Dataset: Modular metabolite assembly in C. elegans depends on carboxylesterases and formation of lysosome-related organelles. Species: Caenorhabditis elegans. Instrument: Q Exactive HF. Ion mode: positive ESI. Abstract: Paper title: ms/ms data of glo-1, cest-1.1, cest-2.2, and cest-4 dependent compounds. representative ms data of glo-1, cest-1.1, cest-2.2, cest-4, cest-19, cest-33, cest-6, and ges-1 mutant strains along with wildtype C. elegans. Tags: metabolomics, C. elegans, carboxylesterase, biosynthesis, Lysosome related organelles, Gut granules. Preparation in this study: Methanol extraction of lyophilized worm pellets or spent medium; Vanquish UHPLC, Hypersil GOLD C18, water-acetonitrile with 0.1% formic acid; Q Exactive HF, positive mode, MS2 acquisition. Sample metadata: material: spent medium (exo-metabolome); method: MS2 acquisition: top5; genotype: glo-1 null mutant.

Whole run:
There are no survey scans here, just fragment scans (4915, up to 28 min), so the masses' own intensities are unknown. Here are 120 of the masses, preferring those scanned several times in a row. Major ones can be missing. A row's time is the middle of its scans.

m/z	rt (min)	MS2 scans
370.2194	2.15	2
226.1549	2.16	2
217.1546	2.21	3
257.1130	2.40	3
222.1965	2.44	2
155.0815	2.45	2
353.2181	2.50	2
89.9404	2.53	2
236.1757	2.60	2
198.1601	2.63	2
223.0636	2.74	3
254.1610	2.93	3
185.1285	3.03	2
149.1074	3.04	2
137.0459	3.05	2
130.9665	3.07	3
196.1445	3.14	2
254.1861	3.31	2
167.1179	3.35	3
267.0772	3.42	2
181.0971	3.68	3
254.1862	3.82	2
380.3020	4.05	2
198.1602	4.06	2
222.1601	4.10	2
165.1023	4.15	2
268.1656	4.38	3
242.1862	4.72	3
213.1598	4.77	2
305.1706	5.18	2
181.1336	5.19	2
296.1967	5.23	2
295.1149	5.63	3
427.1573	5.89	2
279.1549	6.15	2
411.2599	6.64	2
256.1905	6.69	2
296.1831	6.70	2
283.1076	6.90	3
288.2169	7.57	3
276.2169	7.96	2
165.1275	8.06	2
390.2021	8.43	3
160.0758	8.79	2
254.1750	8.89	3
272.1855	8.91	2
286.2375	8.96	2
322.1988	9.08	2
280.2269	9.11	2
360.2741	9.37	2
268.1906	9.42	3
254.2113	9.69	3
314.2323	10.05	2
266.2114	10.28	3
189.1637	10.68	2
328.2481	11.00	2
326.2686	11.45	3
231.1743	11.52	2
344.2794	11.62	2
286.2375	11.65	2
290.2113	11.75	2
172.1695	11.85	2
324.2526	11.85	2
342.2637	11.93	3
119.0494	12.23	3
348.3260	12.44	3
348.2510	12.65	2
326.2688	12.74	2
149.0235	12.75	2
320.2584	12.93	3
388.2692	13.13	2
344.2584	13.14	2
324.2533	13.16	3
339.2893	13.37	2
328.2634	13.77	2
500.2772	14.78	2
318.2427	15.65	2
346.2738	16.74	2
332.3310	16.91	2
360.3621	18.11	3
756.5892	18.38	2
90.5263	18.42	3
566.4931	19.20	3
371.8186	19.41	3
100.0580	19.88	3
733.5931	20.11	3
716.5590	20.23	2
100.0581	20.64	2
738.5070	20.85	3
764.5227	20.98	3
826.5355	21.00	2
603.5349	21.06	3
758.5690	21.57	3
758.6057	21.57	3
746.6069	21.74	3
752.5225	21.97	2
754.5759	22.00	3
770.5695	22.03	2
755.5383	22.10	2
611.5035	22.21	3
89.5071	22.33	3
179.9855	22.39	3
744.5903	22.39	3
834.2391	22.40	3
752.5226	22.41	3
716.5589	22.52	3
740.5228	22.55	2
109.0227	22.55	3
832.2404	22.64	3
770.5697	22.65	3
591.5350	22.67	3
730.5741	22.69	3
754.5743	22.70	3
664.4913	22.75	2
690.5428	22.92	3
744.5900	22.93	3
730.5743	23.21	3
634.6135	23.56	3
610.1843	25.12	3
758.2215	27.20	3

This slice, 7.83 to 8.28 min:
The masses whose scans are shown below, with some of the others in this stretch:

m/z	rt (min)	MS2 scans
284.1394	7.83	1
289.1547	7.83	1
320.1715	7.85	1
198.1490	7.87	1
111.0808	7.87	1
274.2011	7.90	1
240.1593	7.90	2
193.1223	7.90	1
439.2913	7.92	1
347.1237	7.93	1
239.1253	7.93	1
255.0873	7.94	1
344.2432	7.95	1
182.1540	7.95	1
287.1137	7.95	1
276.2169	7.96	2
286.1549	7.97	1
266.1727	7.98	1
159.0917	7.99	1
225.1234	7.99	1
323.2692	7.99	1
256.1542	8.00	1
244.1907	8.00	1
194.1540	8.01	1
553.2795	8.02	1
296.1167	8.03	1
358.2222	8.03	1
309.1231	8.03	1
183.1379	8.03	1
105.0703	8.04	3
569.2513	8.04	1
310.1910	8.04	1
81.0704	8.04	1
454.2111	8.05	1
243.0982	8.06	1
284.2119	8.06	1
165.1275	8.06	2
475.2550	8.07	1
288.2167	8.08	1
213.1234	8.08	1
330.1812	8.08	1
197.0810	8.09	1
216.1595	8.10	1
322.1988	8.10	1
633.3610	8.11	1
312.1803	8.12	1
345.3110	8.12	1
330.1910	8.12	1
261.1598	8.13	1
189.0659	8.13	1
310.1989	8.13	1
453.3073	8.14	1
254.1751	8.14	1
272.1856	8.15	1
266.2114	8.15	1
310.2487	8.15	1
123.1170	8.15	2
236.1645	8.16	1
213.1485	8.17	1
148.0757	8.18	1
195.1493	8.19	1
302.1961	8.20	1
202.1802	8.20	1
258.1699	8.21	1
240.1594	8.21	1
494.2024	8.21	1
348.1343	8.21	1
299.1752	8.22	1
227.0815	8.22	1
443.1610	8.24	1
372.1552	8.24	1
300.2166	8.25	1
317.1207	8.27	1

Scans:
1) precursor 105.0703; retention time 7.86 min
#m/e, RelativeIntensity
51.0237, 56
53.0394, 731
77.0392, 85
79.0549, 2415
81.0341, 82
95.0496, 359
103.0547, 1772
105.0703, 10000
Composition C8H9+; not identified further.
Peaks:
- 53.0394: C4H5+
- 79.0549: C6H7+
- 105.0703: precursor

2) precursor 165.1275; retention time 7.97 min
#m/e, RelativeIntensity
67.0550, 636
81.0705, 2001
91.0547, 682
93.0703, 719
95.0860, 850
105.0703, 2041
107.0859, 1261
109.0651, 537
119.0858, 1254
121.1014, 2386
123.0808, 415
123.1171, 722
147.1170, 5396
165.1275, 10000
Composition C11H17O+; not identified further. Likely class: Organooxygen compounds.
Peaks:
- 67.0550: C5H7+
- 81.0705: C6H9+
- 91.0547: C7H7+
- 93.0703: C7H9+
- 95.0860: C7H11+
- 105.0703: C8H9+
- 107.0859: C8H11+
- 109.0651: C7H9O+
- 119.0858: C9H11+
- 121.1014: C9H13+
- 123.0808: C8H11O+
- 123.1171: C9H15+
- 147.1170: C11H15+
- 165.1275: precursor

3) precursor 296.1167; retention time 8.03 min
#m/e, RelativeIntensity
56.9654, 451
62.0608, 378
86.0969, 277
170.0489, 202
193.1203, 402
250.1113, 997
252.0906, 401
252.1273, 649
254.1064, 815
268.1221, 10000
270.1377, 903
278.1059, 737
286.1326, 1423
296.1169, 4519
Precursor loses CO to 268.1221. Candidate ion formulas, none certain: C11H22NO6S+, score 0.16; C14H19ClN3O2+, score 0.08. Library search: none.

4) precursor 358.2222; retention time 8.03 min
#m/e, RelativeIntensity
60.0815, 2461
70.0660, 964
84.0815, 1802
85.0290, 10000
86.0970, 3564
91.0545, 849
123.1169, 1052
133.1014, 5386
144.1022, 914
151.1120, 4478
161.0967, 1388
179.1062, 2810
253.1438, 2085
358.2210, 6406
[M+H]+ of CAR 11:2;O2, C18H31NO6 (rule-based lipid annotation). The places of the oxygens and of any double bond are not determined.
Peaks:
- 60.0815: C3H10N+
- 70.0660: C4H8N+
- 84.0815: C5H10N+
- 85.0290: C4H5O2+
- 86.0970: C5H12N+
- 91.0545: C7H7+
- 123.1169: C9H15+
- 133.1014: C10H13+
- 144.1022: C7H14NO2+
- 151.1120: C10H15O+
- 161.0967: C11H13O+
- 253.1438: C14H21O4+
- 358.2210: precursor

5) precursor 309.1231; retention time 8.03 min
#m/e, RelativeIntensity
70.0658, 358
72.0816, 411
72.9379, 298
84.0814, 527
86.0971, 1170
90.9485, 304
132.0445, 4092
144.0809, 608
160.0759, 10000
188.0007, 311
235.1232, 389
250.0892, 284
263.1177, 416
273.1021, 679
Ion C18H17N2O3+, likely [M+H]+ of C18H16N2O3; structure open.
Peaks:
- 72.0816: C4H10N+
- 84.0814: C5H10N+
- 132.0445: C8H6NO+
- 144.0809: C10H10N+
- 160.0759: C10H10NO+

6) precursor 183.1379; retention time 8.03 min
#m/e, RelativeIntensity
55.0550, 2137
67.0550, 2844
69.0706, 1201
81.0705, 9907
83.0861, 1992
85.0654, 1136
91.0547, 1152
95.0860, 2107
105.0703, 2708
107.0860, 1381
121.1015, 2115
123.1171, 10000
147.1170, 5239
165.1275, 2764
Composition C11H19O2+; not identified further.
Peaks:
- 55.0550: C4H7+
- 67.0550: C5H7+
- 69.0706: C5H9+
- 81.0705: C6H9+
- 83.0861: C6H11+
- 85.0654: C5H9O+
- 91.0547: C7H7+
- 95.0860: C7H11+
- 105.0703: C8H9+
- 107.0860: C8H11+
- 121.1015: C9H13+
- 123.1171: C9H15+
- 147.1170: C11H15+
- 165.1275: C11H17O+

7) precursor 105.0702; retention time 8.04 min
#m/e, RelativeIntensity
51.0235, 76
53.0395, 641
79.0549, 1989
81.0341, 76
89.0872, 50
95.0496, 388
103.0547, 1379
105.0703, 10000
Composition C8H9+; not identified further.
Peaks:
- 53.0395: C4H5+
- 79.0549: C6H7+
- 105.0703: precursor

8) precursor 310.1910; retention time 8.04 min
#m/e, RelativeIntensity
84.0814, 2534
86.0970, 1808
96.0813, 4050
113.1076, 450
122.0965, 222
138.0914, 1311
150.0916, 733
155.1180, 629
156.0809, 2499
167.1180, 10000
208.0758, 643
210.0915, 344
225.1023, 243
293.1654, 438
Tentative composition C19H24N3O+.
Peaks:
- 84.0814: C5H10N+
- 86.0970: C5H12N+
- 96.0813: C6H10N+
- 113.1076: C6H13N2+
- 138.0914: C8H12NO+
- 150.0916: C9H12NO+
- 155.1180: C8H15N2O+
- 156.0809: C11H10N+
- 167.1180: C9H15N2O+
- 208.0758: C14H10NO+
- 293.1654: C19H21N2O+

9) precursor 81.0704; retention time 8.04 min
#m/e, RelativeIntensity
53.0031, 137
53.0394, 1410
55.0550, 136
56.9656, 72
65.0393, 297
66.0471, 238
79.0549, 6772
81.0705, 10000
Precursor loses C2H4 to 53.0394. Fragments with one fitting formula: 79.0549 C6H7+. No confident formula. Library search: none.

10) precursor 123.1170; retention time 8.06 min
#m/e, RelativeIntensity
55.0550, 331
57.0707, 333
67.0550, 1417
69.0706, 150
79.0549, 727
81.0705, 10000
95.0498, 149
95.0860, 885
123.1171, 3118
Composition C9H15+; not identified further.
Peaks:
- 67.0550: C5H7+
- 79.0549: C6H7+
- 81.0705: C6H9+
- 95.0860: C7H11+
- 123.1171: precursor

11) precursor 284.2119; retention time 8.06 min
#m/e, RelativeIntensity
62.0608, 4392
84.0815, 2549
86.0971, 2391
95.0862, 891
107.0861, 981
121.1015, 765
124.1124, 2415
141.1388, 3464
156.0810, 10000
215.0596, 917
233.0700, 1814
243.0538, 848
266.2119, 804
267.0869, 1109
Tentative composition C18H26N3+.
Peaks:
- 84.0815: C5H10N+
- 86.0971: C5H12N+
- 95.0862: C7H11+
- 107.0861: C8H11+
- 121.1015: C9H13+
- 124.1124: C8H14N+
- 141.1388: C8H17N2+
- 156.0810: C11H10N+

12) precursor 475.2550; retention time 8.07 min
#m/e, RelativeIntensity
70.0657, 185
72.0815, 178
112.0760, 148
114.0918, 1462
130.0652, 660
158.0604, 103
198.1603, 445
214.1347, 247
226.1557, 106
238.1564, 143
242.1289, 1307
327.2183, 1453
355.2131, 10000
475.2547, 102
Fragments with one fitting formula: 130.0652 C9H8N+, 114.0918 C6H12NO+. Candidate ion formulas, none certain: C24H35N4O6+, score 0.18. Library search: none.

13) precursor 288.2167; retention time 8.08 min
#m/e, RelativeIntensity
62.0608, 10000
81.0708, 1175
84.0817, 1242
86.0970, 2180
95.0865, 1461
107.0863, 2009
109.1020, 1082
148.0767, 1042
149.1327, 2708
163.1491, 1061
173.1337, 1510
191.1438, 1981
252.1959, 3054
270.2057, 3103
Composition C15H30NO4+; not identified further.
Peaks:
- 62.0608: C2H8NO+
- 81.0708: C6H9+
- 84.0817: C5H10N+
- 86.0970: C5H12N+
- 95.0865: C7H11+
- 107.0863: C8H11+
- 109.1020: C8H13+
- 148.0767: C9H10NO+
- 149.1327: C11H17+
- 163.1491: C12H19+
- 173.1337: C13H17+
- 191.1438: C13H19O+
- 252.1959: C15H26NO2+

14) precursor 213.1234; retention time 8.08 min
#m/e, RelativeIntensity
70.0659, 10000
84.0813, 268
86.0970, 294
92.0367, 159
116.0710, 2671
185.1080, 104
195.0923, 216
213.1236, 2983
Likely Pro-Pro, O=C(O)C1CCCN1C(=O)C1CCCN1 or a close isomer (C10H16N2O3, [M+H]+). Likely class: Carboxylic acids and derivatives.
Peaks:
- 70.0659: C4H8N+
- 116.0710: C5H10NO2+
- 213.1236: precursor

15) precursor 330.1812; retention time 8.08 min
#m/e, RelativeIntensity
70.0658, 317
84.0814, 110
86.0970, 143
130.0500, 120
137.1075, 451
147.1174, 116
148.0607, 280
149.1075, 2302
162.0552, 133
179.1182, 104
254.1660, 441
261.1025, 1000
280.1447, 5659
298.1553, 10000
Precursor loses CH4O to 298.1553. Fragments with one fitting formula: 149.1075 C9H13N2+. No confident formula. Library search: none.

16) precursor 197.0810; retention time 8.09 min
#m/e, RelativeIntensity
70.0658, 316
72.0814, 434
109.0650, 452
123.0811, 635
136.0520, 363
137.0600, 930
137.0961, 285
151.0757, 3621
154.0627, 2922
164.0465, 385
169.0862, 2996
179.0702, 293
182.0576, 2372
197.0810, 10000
Composition C10H13O4+; not identified further.
Peaks:
- 109.0650: C7H9O+
- 123.0811: C8H11O+
- 136.0520: C8H8O2+•
- 137.0600: C8H9O2+
- 151.0757: C9H11O2+
- 154.0627: C8H10O3+•
- 164.0465: C9H8O3+•
- 169.0862: C9H13O3+
- 179.0702: C10H11O3+
- 182.0576: C9H10O4+•
- 197.0810: precursor

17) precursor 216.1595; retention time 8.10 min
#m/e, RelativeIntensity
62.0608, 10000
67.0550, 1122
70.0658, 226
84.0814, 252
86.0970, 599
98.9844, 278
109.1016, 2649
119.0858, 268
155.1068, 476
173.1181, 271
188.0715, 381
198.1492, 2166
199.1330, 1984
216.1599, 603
Ion C11H22NO3+, likely [M+H]+ of C11H21NO3; structure open. Likely class: Organonitrogen compounds.
Candidates for C11H21NO3 [M+H]+, with the chance of each:
- O=CCCCCCCCC(=O)NCCO (in silico) (11%)
- CC(=O)CCCCCCC(=O)NCCO (in silico) (7%)
- something else (82%)
Peaks:
- 62.0608: C2H8NO+
- 67.0550: C5H7+
- 86.0970: C5H12N+
- 109.1016: C8H13+
- 155.1068: C9H15O2+
- 198.1492: C11H20NO2+
- 199.1330: C11H19O3+
- 216.1599: precursor

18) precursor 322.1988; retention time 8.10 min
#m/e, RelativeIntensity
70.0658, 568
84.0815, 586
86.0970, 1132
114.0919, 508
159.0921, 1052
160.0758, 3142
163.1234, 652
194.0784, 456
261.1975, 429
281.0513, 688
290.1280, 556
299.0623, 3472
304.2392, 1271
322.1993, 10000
Fragments with one fitting formula: 163.1234 C10H15N2+, 159.0921 C10H11N2+, 114.0919 C6H12NO+, 86.0970 C5H12N+, 84.0815 C5H10N+, 70.0658 C4H8N+. No confident formula. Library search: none.

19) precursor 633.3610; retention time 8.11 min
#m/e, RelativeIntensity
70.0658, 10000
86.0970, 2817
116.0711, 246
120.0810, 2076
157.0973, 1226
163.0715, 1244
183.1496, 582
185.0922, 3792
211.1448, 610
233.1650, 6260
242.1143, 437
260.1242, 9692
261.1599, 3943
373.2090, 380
Tentative composition C31H49N6O8+. The call may need more than this one scan.
Peaks:
- 70.0658: C4H8N+
- 86.0970: C5H12N+
- 120.0810: C8H10N+
- 157.0973: C7H13N2O2+
- 163.0715: C5H11N2O4+
- 183.1496: C10H19N2O+
- 185.0922: C8H13N2O3+
- 211.1448: C11H19N2O2+
- 233.1650: C14H21N2O+
- 242.1143: C10H16N3O4+
- 260.1242: C8H16N6O4+•

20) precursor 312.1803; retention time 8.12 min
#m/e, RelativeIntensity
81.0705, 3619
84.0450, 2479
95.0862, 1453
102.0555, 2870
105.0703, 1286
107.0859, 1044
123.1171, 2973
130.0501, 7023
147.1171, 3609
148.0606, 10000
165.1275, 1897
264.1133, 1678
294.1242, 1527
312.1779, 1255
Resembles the [M+H-H2O]+ spectrum of 3-hydroxylauroyl glutamic acid (CCCCCCCCCC(O)CC(=O)NC(CCC(=O)O)C(=O)O, m/z 328.2118); the precursor differs by -CH4. That gives C16H26NO5+. The formula is firmer than the structure.
Peaks:
- 81.0705: C6H9+
- 84.0450: C4H6NO+
- 95.0862: C7H11+
- 102.0555: C4H8NO2+
- 105.0703: C8H9+
- 107.0859: C8H11+
- 123.1171: C9H15+
- 130.0501: C5H8NO3+
- 147.1171: C11H15+
- 148.0606: C5H10NO4+
- 165.1275: C11H17O+

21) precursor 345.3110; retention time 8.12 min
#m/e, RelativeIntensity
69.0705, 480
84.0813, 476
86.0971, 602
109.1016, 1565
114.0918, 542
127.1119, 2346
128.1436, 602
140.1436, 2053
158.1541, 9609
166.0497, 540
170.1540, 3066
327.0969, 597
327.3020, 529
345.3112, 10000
Tentative composition C19H41N2O3+.
Peaks:
- 69.0705: C5H9+
- 84.0813: C5H10N+
- 86.0971: C5H12N+
- 109.1016: C8H13+
- 114.0918: C6H12NO+
- 127.1119: C8H15O+
- 128.1436: C8H18N+
- 140.1436: C9H18N+
- 158.1541: C9H20NO+
- 170.1540: C10H20NO+
- 327.3020: C19H39N2O2+
- 345.3112: precursor

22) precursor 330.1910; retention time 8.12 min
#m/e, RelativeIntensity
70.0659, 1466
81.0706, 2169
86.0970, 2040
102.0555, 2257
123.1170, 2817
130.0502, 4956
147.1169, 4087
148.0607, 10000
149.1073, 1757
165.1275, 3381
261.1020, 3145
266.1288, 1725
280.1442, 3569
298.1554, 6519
Ion C16H28NO6+, likely [M+H]+ of C16H27NO6; structure open. Likely class: Carboxylic acids and derivatives.
Peaks:
- 70.0659: C4H8N+
- 81.0706: C6H9+
- 86.0970: C5H12N+
- 102.0555: C4H8NO2+
- 123.1170: C9H15+
- 130.0502: C5H8NO3+
- 147.1169: C11H15+
- 148.0607: C5H10NO4+
- 165.1275: C11H17O+

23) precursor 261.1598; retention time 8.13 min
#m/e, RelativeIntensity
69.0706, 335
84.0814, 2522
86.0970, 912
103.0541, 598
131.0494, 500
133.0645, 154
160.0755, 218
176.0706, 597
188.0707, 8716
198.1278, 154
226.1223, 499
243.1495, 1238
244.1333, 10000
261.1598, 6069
Ion C15H21N2O2+, likely [M+H]+ of C15H20N2O2; structure open.
Peaks:
- 84.0814: C5H10N+
- 86.0970: C5H12N+
- 103.0541: C8H7+
- 131.0494: C9H7O+
- 176.0706: C10H10NO2+
- 188.0707: C11H10NO2+
- 243.1495: C15H19N2O+
- 244.1333: C15H18NO2+
- 261.1598: precursor

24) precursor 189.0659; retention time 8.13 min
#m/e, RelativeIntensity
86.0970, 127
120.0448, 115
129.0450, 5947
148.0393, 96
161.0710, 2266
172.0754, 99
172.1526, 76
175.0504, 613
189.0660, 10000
Ion C10H9N2O2+, likely [M+H]+ of C10H8N2O2; structure open.
Peaks:
- 129.0450: C8H5N2+
- 161.0710: C9H9N2O+
- 175.0504: C9H7N2O2+
- 189.0660: precursor

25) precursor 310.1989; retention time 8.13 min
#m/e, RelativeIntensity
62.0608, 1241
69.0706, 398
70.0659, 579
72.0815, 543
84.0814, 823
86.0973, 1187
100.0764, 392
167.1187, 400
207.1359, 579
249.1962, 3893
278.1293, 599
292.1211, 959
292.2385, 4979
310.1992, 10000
Composition C15H29NNaO4+; not identified further. Another ion of the same compound would help confirm this.

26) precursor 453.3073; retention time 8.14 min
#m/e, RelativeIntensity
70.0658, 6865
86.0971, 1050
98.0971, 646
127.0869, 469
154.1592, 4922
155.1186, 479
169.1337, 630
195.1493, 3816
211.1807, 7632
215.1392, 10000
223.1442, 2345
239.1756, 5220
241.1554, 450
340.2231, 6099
Ion C23H41N4O5+, likely [M+H]+ of C23H40N4O5; structure open.
Peaks:
- 70.0658: C4H8N+
- 86.0971: C5H12N+
- 98.0971: C6H12N+
- 127.0869: C6H11N2O+
- 154.1592: C10H20N+
- 155.1186: C8H15N2O+
- 169.1337: C9H17N2O+
- 195.1493: C11H19N2O+
- 211.1807: C12H23N2O+
- 215.1392: C10H19N2O3+
- 223.1442: C12H19N2O2+
- 239.1756: C13H23N2O2+
- 241.1554: C12H21N2O3+

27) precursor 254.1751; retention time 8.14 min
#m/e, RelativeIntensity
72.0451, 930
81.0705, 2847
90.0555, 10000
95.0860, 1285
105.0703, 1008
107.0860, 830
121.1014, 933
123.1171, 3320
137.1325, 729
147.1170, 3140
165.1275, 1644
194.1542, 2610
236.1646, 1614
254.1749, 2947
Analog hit: FA 15:2 amide of alanine | [M+H]+ | delta -56.0626 | -C4H8. So [M+H]+ of C14H23NO3. The link is tentative.
Peaks:
- 81.0705: C6H9+
- 90.0555: C3H8NO2+
- 95.0860: C7H11+
- 105.0703: C8H9+
- 107.0860: C8H11+
- 121.1014: C9H13+
- 123.1171: C9H15+
- 137.1325: C10H17+
- 147.1170: C11H15+
- 165.1275: C11H17O+
- 254.1749: precursor

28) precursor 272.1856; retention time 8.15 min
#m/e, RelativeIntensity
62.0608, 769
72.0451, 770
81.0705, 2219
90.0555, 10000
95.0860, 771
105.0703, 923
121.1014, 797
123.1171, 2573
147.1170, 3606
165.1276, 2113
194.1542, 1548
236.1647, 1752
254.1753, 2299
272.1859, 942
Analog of 3-hydroxydecanoyl alanine (CCCCCCCC(O)CC(=O)NC(C)C(=O)O); mass difference +12.0000, +C. So [M+H]+ of C14H25NO4. The link is tentative.
Peaks:
- 81.0705: C6H9+
- 90.0555: C3H8NO2+
- 95.0860: C7H11+
- 105.0703: C8H9+
- 121.1014: C9H13+
- 123.1171: C9H15+
- 147.1170: C11H15+
- 165.1276: C11H17O+
- 254.1753: C14H24NO3+
- 272.1859: precursor

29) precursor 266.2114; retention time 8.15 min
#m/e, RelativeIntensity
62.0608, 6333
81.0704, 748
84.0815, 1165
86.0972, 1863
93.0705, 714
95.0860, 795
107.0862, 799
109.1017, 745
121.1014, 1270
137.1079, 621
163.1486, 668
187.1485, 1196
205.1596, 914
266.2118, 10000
NAE 14:3, C16H27NO2, [M+H]+; N-acylethanolamine by its class-specific fragments.
Peaks:
- 62.0608: C2H8NO+
- 81.0704: C6H9+
- 84.0815: C5H10N+
- 93.0705: C7H9+
- 95.0860: C7H11+
- 107.0862: C8H11+
- 109.1017: C8H13+
- 121.1014: C9H13+
- 163.1486: C12H19+
- 187.1485: C14H19+
- 205.1596: C14H21O+
- 266.2118: precursor

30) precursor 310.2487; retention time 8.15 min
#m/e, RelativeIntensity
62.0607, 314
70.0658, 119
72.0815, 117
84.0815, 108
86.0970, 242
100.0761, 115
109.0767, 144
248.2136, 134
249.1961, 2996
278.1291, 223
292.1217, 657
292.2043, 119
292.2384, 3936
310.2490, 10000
Tentative composition C17H32N3O2+.

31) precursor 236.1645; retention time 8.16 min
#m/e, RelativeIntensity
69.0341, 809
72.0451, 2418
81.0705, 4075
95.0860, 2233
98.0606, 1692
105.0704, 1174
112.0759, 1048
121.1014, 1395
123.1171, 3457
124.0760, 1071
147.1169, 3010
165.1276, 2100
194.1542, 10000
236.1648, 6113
Appears at about the same time as scan 27, and the two masses fit one molecule, C14H23NO3, as [M+H]+ there and [M+H-H2O]+ here. That would make the ion C14H22NO2+.
Peaks:
- 69.0341: C4H5O+
- 72.0451: C3H6NO+
- 81.0705: C6H9+
- 95.0860: C7H11+
- 98.0606: C5H8NO+
- 105.0704: C8H9+
- 112.0759: C6H10NO+
- 121.1014: C9H13+
- 123.1171: C9H15+
- 124.0760: C7H10NO+
- 147.1169: C11H15+
- 165.1276: C11H17O+
- 194.1542: C12H20NO+
- 236.1648: precursor

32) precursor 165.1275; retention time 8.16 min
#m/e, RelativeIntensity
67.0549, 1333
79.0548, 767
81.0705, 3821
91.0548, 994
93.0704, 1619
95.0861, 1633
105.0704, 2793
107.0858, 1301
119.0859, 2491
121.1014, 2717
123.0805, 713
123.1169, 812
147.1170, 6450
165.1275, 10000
Composition C11H17O+; not identified further. Likely class: Organooxygen compounds.
Peaks:
- 67.0549: C5H7+
- 79.0548: C6H7+
- 81.0705: C6H9+
- 91.0548: C7H7+
- 93.0704: C7H9+
- 95.0861: C7H11+
- 105.0704: C8H9+
- 107.0858: C8H11+
- 119.0859: C9H11+
- 121.1014: C9H13+
- 123.0805: C8H11O+
- 123.1169: C9H15+
- 147.1170: C11H15+
- 165.1275: precursor

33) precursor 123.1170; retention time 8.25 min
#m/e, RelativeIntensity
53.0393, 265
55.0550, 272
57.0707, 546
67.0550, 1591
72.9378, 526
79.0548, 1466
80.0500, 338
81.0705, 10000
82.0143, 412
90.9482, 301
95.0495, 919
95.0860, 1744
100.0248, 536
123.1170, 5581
Composition C9H15+; not identified further.
Peaks:
- 57.0707: C4H9+
- 67.0550: C5H7+
- 79.0548: C6H7+
- 81.0705: C6H9+
- 95.0860: C7H11+
- 123.1170: precursor

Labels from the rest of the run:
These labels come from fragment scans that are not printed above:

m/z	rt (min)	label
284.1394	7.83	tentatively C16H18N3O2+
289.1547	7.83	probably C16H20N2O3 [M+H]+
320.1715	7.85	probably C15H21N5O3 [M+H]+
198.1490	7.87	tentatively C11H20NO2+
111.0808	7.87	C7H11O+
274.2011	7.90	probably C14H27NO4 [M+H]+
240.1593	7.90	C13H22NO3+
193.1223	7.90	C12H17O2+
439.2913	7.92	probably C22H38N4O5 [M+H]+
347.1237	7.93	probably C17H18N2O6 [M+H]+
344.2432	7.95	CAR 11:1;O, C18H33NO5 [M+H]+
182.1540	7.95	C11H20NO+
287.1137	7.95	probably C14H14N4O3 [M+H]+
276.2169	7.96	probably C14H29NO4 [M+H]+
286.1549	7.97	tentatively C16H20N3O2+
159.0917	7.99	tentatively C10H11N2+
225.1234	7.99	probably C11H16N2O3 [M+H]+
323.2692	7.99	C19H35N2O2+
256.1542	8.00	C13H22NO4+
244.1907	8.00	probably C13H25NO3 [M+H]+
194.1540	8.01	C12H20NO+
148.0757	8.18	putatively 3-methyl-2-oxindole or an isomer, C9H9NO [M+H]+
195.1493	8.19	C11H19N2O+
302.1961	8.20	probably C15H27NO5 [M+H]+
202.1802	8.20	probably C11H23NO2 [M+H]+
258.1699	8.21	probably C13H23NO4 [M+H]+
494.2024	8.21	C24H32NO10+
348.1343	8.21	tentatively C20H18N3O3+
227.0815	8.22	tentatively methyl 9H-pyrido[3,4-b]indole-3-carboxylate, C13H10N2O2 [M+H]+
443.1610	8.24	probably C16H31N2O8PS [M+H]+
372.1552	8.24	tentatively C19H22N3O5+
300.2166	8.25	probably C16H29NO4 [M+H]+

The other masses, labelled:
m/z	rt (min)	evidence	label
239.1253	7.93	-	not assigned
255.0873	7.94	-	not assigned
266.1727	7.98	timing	probably [M+Na]+ of the molecule that gives 244.1907 (C13H25NO3)
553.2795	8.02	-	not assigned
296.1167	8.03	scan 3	not assigned
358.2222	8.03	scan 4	CAR 11:2;O2, C18H31NO6 [M+H]+
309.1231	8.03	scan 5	probably C18H16N2O3 [M+H]+
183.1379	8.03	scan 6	C11H19O2+
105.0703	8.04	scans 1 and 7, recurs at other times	C8H9+ (perhaps background, or a peak's tail)
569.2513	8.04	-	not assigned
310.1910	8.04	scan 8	tentatively C19H24N3O+
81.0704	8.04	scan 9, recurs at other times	not assigned (perhaps background, or a peak's tail)
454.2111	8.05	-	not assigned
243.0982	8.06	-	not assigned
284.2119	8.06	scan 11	tentatively C18H26N3+
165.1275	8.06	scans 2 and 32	C11H17O+
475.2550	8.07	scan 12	not assigned
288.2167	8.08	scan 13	C15H30NO4+
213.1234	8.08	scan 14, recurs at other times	likely Pro-Pro or an isomer, C10H16N2O3 [M+H]+ (perhaps background, or a peak's tail)
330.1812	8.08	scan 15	not assigned
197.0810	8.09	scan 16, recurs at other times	C10H13O4+ (perhaps background, or a peak's tail)
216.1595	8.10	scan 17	probably C11H21NO3 [M+H]+
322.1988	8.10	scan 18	not assigned
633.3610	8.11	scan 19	tentatively C31H49N6O8+
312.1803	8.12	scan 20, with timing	probably [M+H-H2O]+ of the molecule that gives 330.1910 (C16H27NO6)
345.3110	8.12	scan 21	tentatively C19H41N2O3+
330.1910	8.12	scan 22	probably C16H27NO6 [M+H]+
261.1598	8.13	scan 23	probably C15H20N2O2 [M+H]+
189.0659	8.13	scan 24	probably C10H8N2O2 [M+H]+
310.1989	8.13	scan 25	probably C15H29NNaO4+
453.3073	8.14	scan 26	probably C23H40N4O5 [M+H]+
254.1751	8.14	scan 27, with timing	probably [M+H-H2O]+ of the molecule that gives 272.1856 (C14H25NO4)
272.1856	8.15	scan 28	probably C14H25NO4 [M+H]+
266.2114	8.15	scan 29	NAE 14:3, C16H27NO2 [M+H]+
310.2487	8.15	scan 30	tentatively C17H32N3O2+
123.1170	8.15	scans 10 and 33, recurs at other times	C9H15+ (perhaps background, or a peak's tail)
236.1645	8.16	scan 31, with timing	probably [M+H-2H2O]+ of the molecule that gives 272.1856 (C14H25NO4)
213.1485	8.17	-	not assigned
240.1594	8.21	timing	probably [M+H-H2O]+ of the molecule that gives 258.1699 (C13H23NO4)
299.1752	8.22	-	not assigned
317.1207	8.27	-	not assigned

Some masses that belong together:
- At 8.00 min, 2 masses probably come from one molecule, C13H25NO3: 244.1907 [M+H]+ and 266.1727 [M+Na]+.
- At 8.12 min, 2 masses probably come from one molecule, C16H27NO6: 330.1910 [M+H]+ and 312.1803 [M+H-H2O]+.
- At 8.15 min, 3 masses probably come from one molecule, C14H25NO4: 272.1856 [M+H]+, 254.1751 [M+H-H2O]+ and 236.1645 [M+H-2H2O]+.
- At 8.21 min, 2 masses probably come from one molecule, C13H23NO4: 258.1699 [M+H]+ and 240.1594 [M+H-H2O]+.